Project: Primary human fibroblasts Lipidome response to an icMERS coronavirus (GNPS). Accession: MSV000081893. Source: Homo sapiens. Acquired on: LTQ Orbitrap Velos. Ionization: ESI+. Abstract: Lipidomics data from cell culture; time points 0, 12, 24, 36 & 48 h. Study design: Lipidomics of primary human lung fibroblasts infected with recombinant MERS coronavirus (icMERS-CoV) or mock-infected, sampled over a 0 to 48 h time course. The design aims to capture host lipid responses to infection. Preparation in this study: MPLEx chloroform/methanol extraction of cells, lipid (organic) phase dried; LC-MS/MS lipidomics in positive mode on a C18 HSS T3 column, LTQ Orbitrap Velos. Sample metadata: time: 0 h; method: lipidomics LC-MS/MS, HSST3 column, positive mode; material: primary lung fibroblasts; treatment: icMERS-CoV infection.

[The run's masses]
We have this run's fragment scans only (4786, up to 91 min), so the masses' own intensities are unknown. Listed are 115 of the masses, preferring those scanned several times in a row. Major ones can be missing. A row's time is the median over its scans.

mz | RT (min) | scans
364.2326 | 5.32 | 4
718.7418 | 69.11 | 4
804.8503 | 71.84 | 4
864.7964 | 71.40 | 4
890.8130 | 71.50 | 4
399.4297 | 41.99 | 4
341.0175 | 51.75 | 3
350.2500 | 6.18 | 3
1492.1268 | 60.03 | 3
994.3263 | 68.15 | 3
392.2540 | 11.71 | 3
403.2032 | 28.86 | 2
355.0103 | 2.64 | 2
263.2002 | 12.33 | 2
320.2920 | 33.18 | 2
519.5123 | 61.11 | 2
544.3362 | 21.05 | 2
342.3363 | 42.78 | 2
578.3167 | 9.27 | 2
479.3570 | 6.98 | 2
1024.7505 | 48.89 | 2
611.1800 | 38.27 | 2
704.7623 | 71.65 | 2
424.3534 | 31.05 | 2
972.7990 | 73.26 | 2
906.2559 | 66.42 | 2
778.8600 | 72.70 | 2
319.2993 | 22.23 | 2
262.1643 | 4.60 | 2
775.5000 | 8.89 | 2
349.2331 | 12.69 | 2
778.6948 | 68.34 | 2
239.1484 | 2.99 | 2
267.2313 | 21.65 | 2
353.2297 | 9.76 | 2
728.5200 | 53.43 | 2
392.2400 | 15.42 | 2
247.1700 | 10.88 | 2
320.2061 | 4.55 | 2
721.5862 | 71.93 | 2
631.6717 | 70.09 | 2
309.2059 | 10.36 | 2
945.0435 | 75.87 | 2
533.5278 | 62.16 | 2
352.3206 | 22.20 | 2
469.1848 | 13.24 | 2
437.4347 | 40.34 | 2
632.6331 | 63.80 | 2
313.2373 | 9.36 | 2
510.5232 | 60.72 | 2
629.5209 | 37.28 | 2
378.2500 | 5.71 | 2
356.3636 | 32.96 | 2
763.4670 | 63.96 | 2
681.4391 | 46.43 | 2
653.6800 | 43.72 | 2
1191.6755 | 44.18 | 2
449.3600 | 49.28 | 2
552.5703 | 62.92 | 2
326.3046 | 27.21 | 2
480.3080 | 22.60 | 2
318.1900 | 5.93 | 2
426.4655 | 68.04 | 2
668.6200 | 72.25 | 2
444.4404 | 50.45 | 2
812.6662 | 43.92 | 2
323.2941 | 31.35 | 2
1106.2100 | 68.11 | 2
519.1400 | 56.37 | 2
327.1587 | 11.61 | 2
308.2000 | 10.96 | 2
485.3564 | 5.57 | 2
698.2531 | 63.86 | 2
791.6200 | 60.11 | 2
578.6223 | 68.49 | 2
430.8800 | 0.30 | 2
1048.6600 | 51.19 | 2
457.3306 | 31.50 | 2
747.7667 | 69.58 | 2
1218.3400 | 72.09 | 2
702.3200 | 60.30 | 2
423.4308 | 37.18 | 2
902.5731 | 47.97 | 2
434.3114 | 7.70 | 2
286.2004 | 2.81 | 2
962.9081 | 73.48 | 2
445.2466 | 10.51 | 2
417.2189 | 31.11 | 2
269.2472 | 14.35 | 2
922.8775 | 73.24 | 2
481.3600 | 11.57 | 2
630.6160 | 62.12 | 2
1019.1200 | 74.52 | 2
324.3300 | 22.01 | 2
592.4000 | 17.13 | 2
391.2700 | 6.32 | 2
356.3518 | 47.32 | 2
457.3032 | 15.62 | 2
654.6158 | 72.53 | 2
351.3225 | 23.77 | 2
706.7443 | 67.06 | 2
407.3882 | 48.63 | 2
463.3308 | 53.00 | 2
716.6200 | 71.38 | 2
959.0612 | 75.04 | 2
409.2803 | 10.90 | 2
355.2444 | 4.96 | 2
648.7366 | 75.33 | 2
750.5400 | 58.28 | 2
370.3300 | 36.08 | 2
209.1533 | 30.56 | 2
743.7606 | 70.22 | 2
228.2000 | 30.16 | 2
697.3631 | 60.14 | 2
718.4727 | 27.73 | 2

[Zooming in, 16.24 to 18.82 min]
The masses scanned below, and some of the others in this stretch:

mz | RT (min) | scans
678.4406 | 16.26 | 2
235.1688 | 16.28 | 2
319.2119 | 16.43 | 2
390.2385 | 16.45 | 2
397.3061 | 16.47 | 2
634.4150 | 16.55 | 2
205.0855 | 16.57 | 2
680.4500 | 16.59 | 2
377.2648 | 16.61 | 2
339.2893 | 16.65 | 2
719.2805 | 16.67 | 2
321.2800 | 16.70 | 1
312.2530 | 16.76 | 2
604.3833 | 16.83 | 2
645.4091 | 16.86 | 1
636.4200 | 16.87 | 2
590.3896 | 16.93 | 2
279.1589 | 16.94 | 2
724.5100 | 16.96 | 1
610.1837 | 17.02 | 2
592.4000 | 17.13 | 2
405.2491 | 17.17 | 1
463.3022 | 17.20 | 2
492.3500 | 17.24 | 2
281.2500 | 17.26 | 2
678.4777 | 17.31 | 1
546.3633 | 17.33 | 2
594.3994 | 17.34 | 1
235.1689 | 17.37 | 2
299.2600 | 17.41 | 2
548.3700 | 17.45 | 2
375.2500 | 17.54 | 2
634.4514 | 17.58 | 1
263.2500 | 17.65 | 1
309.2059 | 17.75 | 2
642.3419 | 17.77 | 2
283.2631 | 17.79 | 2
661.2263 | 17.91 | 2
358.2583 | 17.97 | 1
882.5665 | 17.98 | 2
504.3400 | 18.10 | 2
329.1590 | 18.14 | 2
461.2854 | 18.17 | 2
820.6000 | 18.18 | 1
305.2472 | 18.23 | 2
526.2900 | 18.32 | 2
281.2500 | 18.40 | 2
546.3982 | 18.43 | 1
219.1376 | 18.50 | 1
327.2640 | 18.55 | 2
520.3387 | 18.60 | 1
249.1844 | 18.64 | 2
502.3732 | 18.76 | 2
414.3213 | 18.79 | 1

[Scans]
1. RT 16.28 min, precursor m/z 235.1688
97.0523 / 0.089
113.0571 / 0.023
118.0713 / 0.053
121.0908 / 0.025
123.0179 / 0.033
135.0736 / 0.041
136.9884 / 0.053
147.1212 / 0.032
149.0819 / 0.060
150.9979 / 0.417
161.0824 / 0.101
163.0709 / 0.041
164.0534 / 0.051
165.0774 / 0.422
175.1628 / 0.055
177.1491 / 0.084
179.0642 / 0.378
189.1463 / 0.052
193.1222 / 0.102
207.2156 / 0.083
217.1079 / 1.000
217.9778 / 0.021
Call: Composition C15H23O2+; not identified further. This scan alone may not settle the call. Some main peaks are unassigned, so the spectrum may be mixed.

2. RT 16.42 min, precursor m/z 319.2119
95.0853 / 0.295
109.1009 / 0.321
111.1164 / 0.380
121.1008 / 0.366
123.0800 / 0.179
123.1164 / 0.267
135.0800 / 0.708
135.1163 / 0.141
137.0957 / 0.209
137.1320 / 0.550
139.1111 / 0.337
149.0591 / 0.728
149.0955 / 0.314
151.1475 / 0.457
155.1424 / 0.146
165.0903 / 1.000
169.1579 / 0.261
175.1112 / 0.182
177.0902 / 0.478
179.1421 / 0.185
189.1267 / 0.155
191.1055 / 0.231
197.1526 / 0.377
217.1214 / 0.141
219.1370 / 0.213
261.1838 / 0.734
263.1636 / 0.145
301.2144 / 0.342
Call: Formula candidates: C17H27N4O2+, score 0.16. Fragments with one fitting formula: 137.1320 C10H17+, 135.1163 C10H15+, 123.1164 C9H15+, 121.1008 C9H13+, 111.1164 C8H15+, 109.1009 C8H13+, 95.0853 C7H11+.

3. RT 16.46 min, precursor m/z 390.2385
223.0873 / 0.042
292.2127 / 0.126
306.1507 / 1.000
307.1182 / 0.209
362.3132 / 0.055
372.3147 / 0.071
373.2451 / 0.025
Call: Composition C21H32N3O4+; not identified further. This scan alone may not settle the call. Some main peaks are unassigned, so the spectrum may be mixed.

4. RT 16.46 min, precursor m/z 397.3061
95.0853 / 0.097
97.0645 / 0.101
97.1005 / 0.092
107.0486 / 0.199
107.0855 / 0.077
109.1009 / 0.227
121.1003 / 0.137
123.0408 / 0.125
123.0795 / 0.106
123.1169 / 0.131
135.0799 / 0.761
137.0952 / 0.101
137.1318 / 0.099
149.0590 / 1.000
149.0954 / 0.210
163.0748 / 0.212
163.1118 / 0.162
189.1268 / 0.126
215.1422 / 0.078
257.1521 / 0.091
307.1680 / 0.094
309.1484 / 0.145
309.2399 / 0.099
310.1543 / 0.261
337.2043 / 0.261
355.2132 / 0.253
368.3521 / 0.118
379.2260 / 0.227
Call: Composition C22H41N2O4+; not identified further. Another ion of the same compound would help confirm this.
Assigned peaks:
95.0853 = C7H11+
97.0645 = C6H9O+
97.1005 = C7H13+
107.0486 = C7H7O+
107.0855 = C8H11+
109.1009 = C8H13+
121.1003 = C9H13+
123.0408 = C2H7N2O4+
123.0795 = C8H11O+
123.1169 = C9H15+
135.0799 = C9H11O+
137.0952 = C9H13O+
137.1318 = C10H17+
149.0590 = C9H9O2+
149.0954 = C10H13O+
163.0748 = C10H11O2+
163.1118 = C11H15O+
189.1268 = C13H17O+
215.1422 = C15H19O+
309.2399 = C19H33O3+ loss of C3H8N2O

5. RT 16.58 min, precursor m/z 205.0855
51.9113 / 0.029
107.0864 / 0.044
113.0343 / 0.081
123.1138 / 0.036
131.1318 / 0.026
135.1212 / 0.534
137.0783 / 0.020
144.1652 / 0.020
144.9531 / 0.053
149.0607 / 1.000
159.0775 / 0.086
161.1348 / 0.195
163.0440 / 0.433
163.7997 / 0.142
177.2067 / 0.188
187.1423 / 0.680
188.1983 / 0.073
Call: Tentative composition C12H13O3+. Some main peaks are unassigned, so the spectrum may be mixed.

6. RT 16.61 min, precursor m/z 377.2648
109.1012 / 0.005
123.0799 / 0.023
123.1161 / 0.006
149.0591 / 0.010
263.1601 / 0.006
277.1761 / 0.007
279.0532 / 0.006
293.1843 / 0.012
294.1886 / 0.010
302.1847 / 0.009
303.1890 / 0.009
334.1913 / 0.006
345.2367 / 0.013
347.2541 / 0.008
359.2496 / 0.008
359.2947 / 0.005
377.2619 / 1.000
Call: Formula candidates: C18H37N2O6+, score 0.44. Precursor loses CH2O to 347.2541, CH4O to 345.2367. Fragments with one fitting formula: 109.1012 C8H13+.

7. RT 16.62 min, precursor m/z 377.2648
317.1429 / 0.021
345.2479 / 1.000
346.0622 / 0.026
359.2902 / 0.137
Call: Formula candidates: C18H37N2O6+, score 0.08.

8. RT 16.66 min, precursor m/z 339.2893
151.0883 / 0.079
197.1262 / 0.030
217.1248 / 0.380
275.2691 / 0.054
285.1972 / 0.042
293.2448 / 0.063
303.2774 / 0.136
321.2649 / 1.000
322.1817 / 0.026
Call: Composition C21H39O3+; not identified further. This scan alone may not settle the call. Some main peaks are unassigned, so the spectrum may be mixed.

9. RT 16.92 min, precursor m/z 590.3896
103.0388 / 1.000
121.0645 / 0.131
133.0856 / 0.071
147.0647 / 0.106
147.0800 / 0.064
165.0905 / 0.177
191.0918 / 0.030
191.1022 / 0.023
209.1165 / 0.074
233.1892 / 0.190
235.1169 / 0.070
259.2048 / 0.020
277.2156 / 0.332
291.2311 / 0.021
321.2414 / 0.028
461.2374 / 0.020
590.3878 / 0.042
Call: Ion C30H56NO10+, likely [M+NH4]+ of C30H52O10; structure open.
Candidates for C30H52O10 [M+NH4]+, with the chance of each:
CC(C)(C)CC(C)(C)c1ccc(OCCOCCOCCOCCOCCOCCOCCOCC(=O)O)cc1 (in silico), p=20%
CCCCCCCCc1ccc(OCCOCCOCCOCCOCCOCCOCCOCC(=O)O)cc1, p=8%
not listed, p=72%
Assigned peaks:
103.0388 = C4H7O3+
121.0645 = C8H9O+
133.0856 = C6H13O3+
147.0647 = C6H11O4+
147.0800 = C10H11O+
165.0905 = C10H13O2+
209.1165 = C12H17O3+
233.1892 = C16H25O+
235.1169 = C10H19O6+
277.2156 = C18H29O2+
590.3878 = C30H56NO10+ precursor

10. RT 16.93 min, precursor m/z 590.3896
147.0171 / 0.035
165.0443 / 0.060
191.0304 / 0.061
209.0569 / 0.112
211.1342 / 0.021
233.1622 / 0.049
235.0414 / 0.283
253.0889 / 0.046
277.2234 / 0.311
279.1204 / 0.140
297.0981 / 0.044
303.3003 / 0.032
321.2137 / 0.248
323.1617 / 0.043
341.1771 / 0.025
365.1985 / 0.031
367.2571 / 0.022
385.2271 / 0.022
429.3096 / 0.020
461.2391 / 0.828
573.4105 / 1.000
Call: Composition C30H56NO10+; not identified further. This scan alone may not settle the call.
Assigned peaks:
279.1204 = C15H19O5+
297.0981 = C14H17O7+
323.1617 = C21H23O3+
461.2391 = C22H37O10+

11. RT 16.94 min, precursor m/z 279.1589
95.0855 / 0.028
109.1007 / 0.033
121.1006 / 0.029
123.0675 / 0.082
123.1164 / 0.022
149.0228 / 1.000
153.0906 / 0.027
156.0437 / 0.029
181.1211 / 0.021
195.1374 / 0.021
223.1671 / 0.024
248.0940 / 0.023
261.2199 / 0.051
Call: Ion C16H23O4+, likely [M+H]+ of C16H22O4; structure open.
Assigned peaks:
149.0228 = C8H5O3+

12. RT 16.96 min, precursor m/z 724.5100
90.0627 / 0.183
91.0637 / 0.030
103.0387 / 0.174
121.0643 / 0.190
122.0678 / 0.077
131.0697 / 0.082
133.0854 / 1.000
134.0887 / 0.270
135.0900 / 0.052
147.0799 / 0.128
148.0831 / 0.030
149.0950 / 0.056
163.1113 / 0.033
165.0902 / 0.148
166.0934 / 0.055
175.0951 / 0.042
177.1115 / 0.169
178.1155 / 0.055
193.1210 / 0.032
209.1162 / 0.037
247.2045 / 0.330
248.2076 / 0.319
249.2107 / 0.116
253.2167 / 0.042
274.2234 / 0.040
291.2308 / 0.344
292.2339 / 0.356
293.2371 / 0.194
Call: Ion C37H72NO12+, likely [M+NH4]+ of C37H68O12; structure open. What was isolated is the M+2 isotope of that ion.

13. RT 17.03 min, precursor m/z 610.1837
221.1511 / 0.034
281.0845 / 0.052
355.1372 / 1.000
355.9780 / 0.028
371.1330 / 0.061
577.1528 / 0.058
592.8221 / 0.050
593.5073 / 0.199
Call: Likely siloxane background ion. This scan alone may not settle the call.

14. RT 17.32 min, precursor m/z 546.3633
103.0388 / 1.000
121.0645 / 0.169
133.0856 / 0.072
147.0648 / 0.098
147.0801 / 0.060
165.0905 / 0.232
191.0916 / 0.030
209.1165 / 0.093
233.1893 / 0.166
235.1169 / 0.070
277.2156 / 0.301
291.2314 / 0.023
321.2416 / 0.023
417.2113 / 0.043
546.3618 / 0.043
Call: Ion C28H52NO9+, likely [M+NH4]+ of C28H48O9; structure open. Class: Benzene and substituted derivatives.
Candidates for C28H48O9 [M+NH4]+, with the chance of each:
CC(C)(C)CC(C)(C)c1ccc(OCCOCCOCCOCCOCCOCCOCC(=O)O)cc1 (in silico), p=21%
not listed, p=79%
Assigned peaks:
103.0388 = C4H7O3+
121.0645 = C8H9O+
133.0856 = C6H13O3+
147.0648 = C6H11O4+
147.0801 = C10H11O+
165.0905 = C10H13O2+
209.1165 = C12H17O3+
233.1893 = C16H25O+
235.1169 = C10H19O6+
277.2156 = C18H29O2+
417.2113 = C20H33O9+
546.3618 = C28H52NO9+ precursor

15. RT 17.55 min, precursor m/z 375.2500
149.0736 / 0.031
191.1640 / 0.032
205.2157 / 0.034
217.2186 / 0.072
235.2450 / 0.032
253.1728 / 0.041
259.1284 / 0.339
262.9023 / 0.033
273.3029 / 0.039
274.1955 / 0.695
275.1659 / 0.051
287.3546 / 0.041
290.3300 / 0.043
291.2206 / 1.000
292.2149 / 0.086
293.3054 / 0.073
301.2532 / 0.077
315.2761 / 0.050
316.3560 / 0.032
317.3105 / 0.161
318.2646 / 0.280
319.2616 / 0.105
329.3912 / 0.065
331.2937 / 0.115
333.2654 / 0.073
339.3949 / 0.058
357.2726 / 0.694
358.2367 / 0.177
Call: Tentative composition C21H36NaO4+. Another ion of the same compound would help confirm this.

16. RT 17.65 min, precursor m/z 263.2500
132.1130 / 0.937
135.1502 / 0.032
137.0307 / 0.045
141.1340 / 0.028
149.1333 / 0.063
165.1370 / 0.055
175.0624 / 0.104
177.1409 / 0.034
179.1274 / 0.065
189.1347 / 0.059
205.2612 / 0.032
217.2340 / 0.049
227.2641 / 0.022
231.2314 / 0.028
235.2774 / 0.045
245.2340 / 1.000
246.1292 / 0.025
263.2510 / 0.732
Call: Fragments with one fitting formula: 149.1333 C11H17+.

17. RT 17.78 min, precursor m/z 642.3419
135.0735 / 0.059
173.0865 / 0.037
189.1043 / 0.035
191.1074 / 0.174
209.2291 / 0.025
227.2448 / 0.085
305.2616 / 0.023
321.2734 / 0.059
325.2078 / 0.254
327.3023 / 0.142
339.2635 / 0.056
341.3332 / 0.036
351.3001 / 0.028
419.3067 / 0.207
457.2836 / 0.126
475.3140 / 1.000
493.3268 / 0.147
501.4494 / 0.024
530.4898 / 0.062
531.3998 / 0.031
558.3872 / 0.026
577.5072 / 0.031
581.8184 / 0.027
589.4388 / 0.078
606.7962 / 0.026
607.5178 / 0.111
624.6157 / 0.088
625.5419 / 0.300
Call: Composition C39H48NO7+; not identified further. This scan alone may not settle the call. Some main peaks are unassigned, so the spectrum may be mixed.

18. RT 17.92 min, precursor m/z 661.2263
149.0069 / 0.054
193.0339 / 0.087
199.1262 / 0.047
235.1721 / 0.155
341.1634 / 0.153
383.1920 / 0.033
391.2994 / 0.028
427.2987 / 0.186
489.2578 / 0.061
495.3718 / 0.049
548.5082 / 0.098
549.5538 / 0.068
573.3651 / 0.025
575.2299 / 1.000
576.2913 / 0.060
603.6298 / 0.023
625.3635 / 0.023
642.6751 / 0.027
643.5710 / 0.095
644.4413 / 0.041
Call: Tentative composition C36H37O12+. This scan alone may not settle the call.
Candidates for C36H36O12 [M+H]+, with the chance of each:
CC1(C)COC(=O)c2ccccc2C(=O)OCCOC(=O)c2ccccc2C(=O)OCC(C)(C)COC(=O)c2ccccc2C(=O)OC1 (in silico), p=10%
not listed, p=90%
Assigned peaks:
149.0069 = C4H5O6+
193.0339 = C6H9O7+
575.2299 = C33H35O9+ loss of C3H2O3

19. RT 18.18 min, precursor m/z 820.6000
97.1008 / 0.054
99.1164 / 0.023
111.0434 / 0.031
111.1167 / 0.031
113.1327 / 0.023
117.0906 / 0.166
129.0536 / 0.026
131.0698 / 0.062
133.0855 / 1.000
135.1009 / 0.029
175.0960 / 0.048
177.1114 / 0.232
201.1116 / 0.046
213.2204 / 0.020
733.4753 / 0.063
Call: Ion C40H86NO15+, likely [M+NH4]+ of C40H82O15; structure open. Class: Organooxygen compounds.
Candidates for C40H82O15 [M+NH4]+, with the chance of each:
CCCCCCCCCCCCOCCOCCOCCOCCOCCOCCOCCOCCOCCOCCOCCOCCOCCOCCO, p=45%
not listed, p=55%
Assigned peaks:
97.1008 = C7H13+
117.0906 = C6H13O2+
131.0698 = C6H11O3+
133.0855 = C6H13O3+
175.0960 = C8H15O4+
177.1114 = C8H17O4+
201.1116 = C10H17O4+

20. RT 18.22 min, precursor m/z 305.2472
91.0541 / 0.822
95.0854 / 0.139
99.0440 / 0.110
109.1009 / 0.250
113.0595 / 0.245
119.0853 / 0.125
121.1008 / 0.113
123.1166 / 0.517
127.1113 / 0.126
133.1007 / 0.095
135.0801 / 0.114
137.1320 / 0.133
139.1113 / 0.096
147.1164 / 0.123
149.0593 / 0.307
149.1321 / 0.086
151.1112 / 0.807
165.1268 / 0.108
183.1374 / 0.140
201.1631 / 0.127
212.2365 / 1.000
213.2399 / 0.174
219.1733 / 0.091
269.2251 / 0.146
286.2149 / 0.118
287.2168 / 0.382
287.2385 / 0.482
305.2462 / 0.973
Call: Ion C20H33O2+, likely [M+H]+ of C20H32O2; structure open.
Assigned peaks:
91.0541 = C7H7+
95.0854 = C7H11+
99.0440 = C5H7O2+
109.1009 = C8H13+
113.0595 = C6H9O2+
119.0853 = C9H11+
121.1008 = C9H13+
123.1166 = C9H15+
127.1113 = C8H15O+
133.1007 = C10H13+
135.0801 = C9H11O+
137.1320 = C10H17+
139.1113 = C9H15O+
147.1164 = C11H15+
149.0593 = C9H9O2+
149.1321 = C11H17+
151.1112 = C10H15O+
165.1268 = C11H17O+
183.1374 = C11H19O2+
201.1631 = C15H21+
219.1733 = C15H23O+ loss of C5H10O
269.2251 = C20H29+ loss of 2 H2O
287.2385 = C20H31O+ loss of H2O
305.2462 = C20H33O2+ precursor

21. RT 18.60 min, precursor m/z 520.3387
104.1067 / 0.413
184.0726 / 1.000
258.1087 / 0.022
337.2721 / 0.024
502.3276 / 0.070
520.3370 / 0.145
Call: Fragments are those of a lysophosphatidylcholine. Mass fits LPC 18:2, C26H50NO7P, as [M+H]+. The chain is known only by its carbons and double bonds.
Assigned peaks:
104.1067 = C5H14NO+
184.0726 = C5H15NO4P+
502.3276 = C26H49NO6P+ loss of H2O
520.3370 = C26H51NO7P+ precursor

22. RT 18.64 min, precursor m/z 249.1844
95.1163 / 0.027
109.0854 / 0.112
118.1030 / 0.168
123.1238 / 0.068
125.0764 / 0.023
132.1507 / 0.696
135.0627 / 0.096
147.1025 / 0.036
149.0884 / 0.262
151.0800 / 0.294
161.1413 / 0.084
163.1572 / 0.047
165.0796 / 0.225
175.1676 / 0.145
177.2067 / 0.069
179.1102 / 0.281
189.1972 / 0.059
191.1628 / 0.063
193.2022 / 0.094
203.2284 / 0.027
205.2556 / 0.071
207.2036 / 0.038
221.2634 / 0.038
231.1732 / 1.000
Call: Tentative composition C16H25O2+. Some main peaks are unassigned, so the spectrum may be mixed.

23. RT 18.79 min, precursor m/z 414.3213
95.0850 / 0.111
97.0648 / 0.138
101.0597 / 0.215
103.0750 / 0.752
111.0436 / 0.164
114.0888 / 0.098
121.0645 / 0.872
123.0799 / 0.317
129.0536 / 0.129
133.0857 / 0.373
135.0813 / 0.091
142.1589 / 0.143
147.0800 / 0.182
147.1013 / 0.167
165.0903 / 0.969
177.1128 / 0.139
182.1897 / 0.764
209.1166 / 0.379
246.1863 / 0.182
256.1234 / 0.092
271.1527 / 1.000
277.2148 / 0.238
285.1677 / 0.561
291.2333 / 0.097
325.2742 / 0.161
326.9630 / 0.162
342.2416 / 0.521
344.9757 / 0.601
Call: Tentative composition C23H44NO5+.
Assigned peaks:
95.0850 = C7H11+
97.0648 = C6H9O+
101.0597 = C5H9O2+
103.0750 = C5H11O2+
111.0436 = C6H7O2+
121.0645 = C8H9O+
123.0799 = C8H11O+
129.0536 = C6H9O3+
135.0813 = C9H11O+
142.1589 = C9H20N+
147.0800 = C10H11O+
147.1013 = C7H15O3+
165.0903 = C10H13O2+
182.1897 = C12H24N+
209.1166 = C12H17O3+
271.1527 = C14H23O5+
285.1677 = C15H25O5+
325.2742 = C20H37O3+ loss of C3H7NO2

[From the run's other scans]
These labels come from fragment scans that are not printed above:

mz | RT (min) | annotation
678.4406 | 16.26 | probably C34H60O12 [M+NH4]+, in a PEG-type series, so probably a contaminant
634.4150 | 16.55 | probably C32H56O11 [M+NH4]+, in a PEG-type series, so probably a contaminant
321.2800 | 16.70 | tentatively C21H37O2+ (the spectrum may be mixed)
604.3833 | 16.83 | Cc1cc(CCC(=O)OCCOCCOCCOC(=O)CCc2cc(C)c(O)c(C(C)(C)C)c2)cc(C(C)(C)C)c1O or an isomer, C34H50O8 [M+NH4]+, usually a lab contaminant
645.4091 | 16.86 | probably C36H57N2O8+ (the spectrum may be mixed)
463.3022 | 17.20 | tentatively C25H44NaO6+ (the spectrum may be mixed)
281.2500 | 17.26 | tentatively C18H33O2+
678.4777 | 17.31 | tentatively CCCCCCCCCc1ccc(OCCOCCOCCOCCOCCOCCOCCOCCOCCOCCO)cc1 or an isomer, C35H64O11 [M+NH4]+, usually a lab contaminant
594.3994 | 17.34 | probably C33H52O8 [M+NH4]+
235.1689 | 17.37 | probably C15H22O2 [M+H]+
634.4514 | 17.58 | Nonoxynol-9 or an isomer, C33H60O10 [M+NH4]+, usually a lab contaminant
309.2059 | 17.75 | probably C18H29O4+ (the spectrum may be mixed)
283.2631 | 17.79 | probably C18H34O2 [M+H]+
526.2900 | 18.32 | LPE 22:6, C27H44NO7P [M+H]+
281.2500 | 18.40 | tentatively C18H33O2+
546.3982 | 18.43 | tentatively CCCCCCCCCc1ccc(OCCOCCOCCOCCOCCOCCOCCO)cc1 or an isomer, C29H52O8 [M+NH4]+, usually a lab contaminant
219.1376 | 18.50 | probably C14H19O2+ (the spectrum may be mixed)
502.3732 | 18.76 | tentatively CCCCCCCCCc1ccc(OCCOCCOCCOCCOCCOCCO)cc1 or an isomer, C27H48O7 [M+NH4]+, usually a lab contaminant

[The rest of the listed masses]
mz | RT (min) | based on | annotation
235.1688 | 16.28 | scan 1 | probably C15H23O2+ (the spectrum may be mixed)
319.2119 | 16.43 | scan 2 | unknown
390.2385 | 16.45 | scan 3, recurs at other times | probably C21H32N3O4+ (the spectrum may be mixed) (perhaps background, or a peak's tail)
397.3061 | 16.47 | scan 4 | probably C22H41N2O4+
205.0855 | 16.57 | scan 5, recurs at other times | tentatively C12H13O3+ (the spectrum may be mixed) (perhaps background, or a peak's tail)
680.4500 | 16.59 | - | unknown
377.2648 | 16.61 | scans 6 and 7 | unknown
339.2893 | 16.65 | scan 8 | probably C21H39O3+ (the spectrum may be mixed)
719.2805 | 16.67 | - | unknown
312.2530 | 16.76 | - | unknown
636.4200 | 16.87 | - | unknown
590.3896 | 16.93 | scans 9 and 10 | probably C30H52O10 [M+NH4]+, in a PEG-type series, so probably a contaminant
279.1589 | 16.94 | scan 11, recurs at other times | probably C16H22O4 [M+H]+ (perhaps background, or a peak's tail)
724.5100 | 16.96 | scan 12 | perhaps an isotope peak of C37H72NO12+
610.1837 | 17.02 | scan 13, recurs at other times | probably a siloxane background ion (perhaps background, or a peak's tail)
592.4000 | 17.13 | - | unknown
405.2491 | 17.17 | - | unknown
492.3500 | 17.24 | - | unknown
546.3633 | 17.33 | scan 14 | probably C28H48O9 [M+NH4]+, in a PEG-type series, so probably a contaminant
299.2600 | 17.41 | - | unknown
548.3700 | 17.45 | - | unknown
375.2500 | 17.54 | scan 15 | tentatively C21H36NaO4+
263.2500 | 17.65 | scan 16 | unknown
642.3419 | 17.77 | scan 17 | probably C39H48NO7+ (the spectrum may be mixed)
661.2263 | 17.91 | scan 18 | tentatively C36H37O12+
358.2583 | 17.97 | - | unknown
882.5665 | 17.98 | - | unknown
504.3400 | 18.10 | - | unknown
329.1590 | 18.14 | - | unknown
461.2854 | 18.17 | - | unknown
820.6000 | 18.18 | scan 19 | probably C40H82O15 [M+NH4]+
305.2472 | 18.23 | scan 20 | probably C20H32O2 [M+H]+
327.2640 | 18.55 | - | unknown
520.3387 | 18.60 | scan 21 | LPC 18:2, C26H50NO7P [M+H]+
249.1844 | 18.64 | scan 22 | tentatively C16H25O2+ (the spectrum may be mixed)
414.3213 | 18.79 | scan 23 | tentatively C23H44NO5+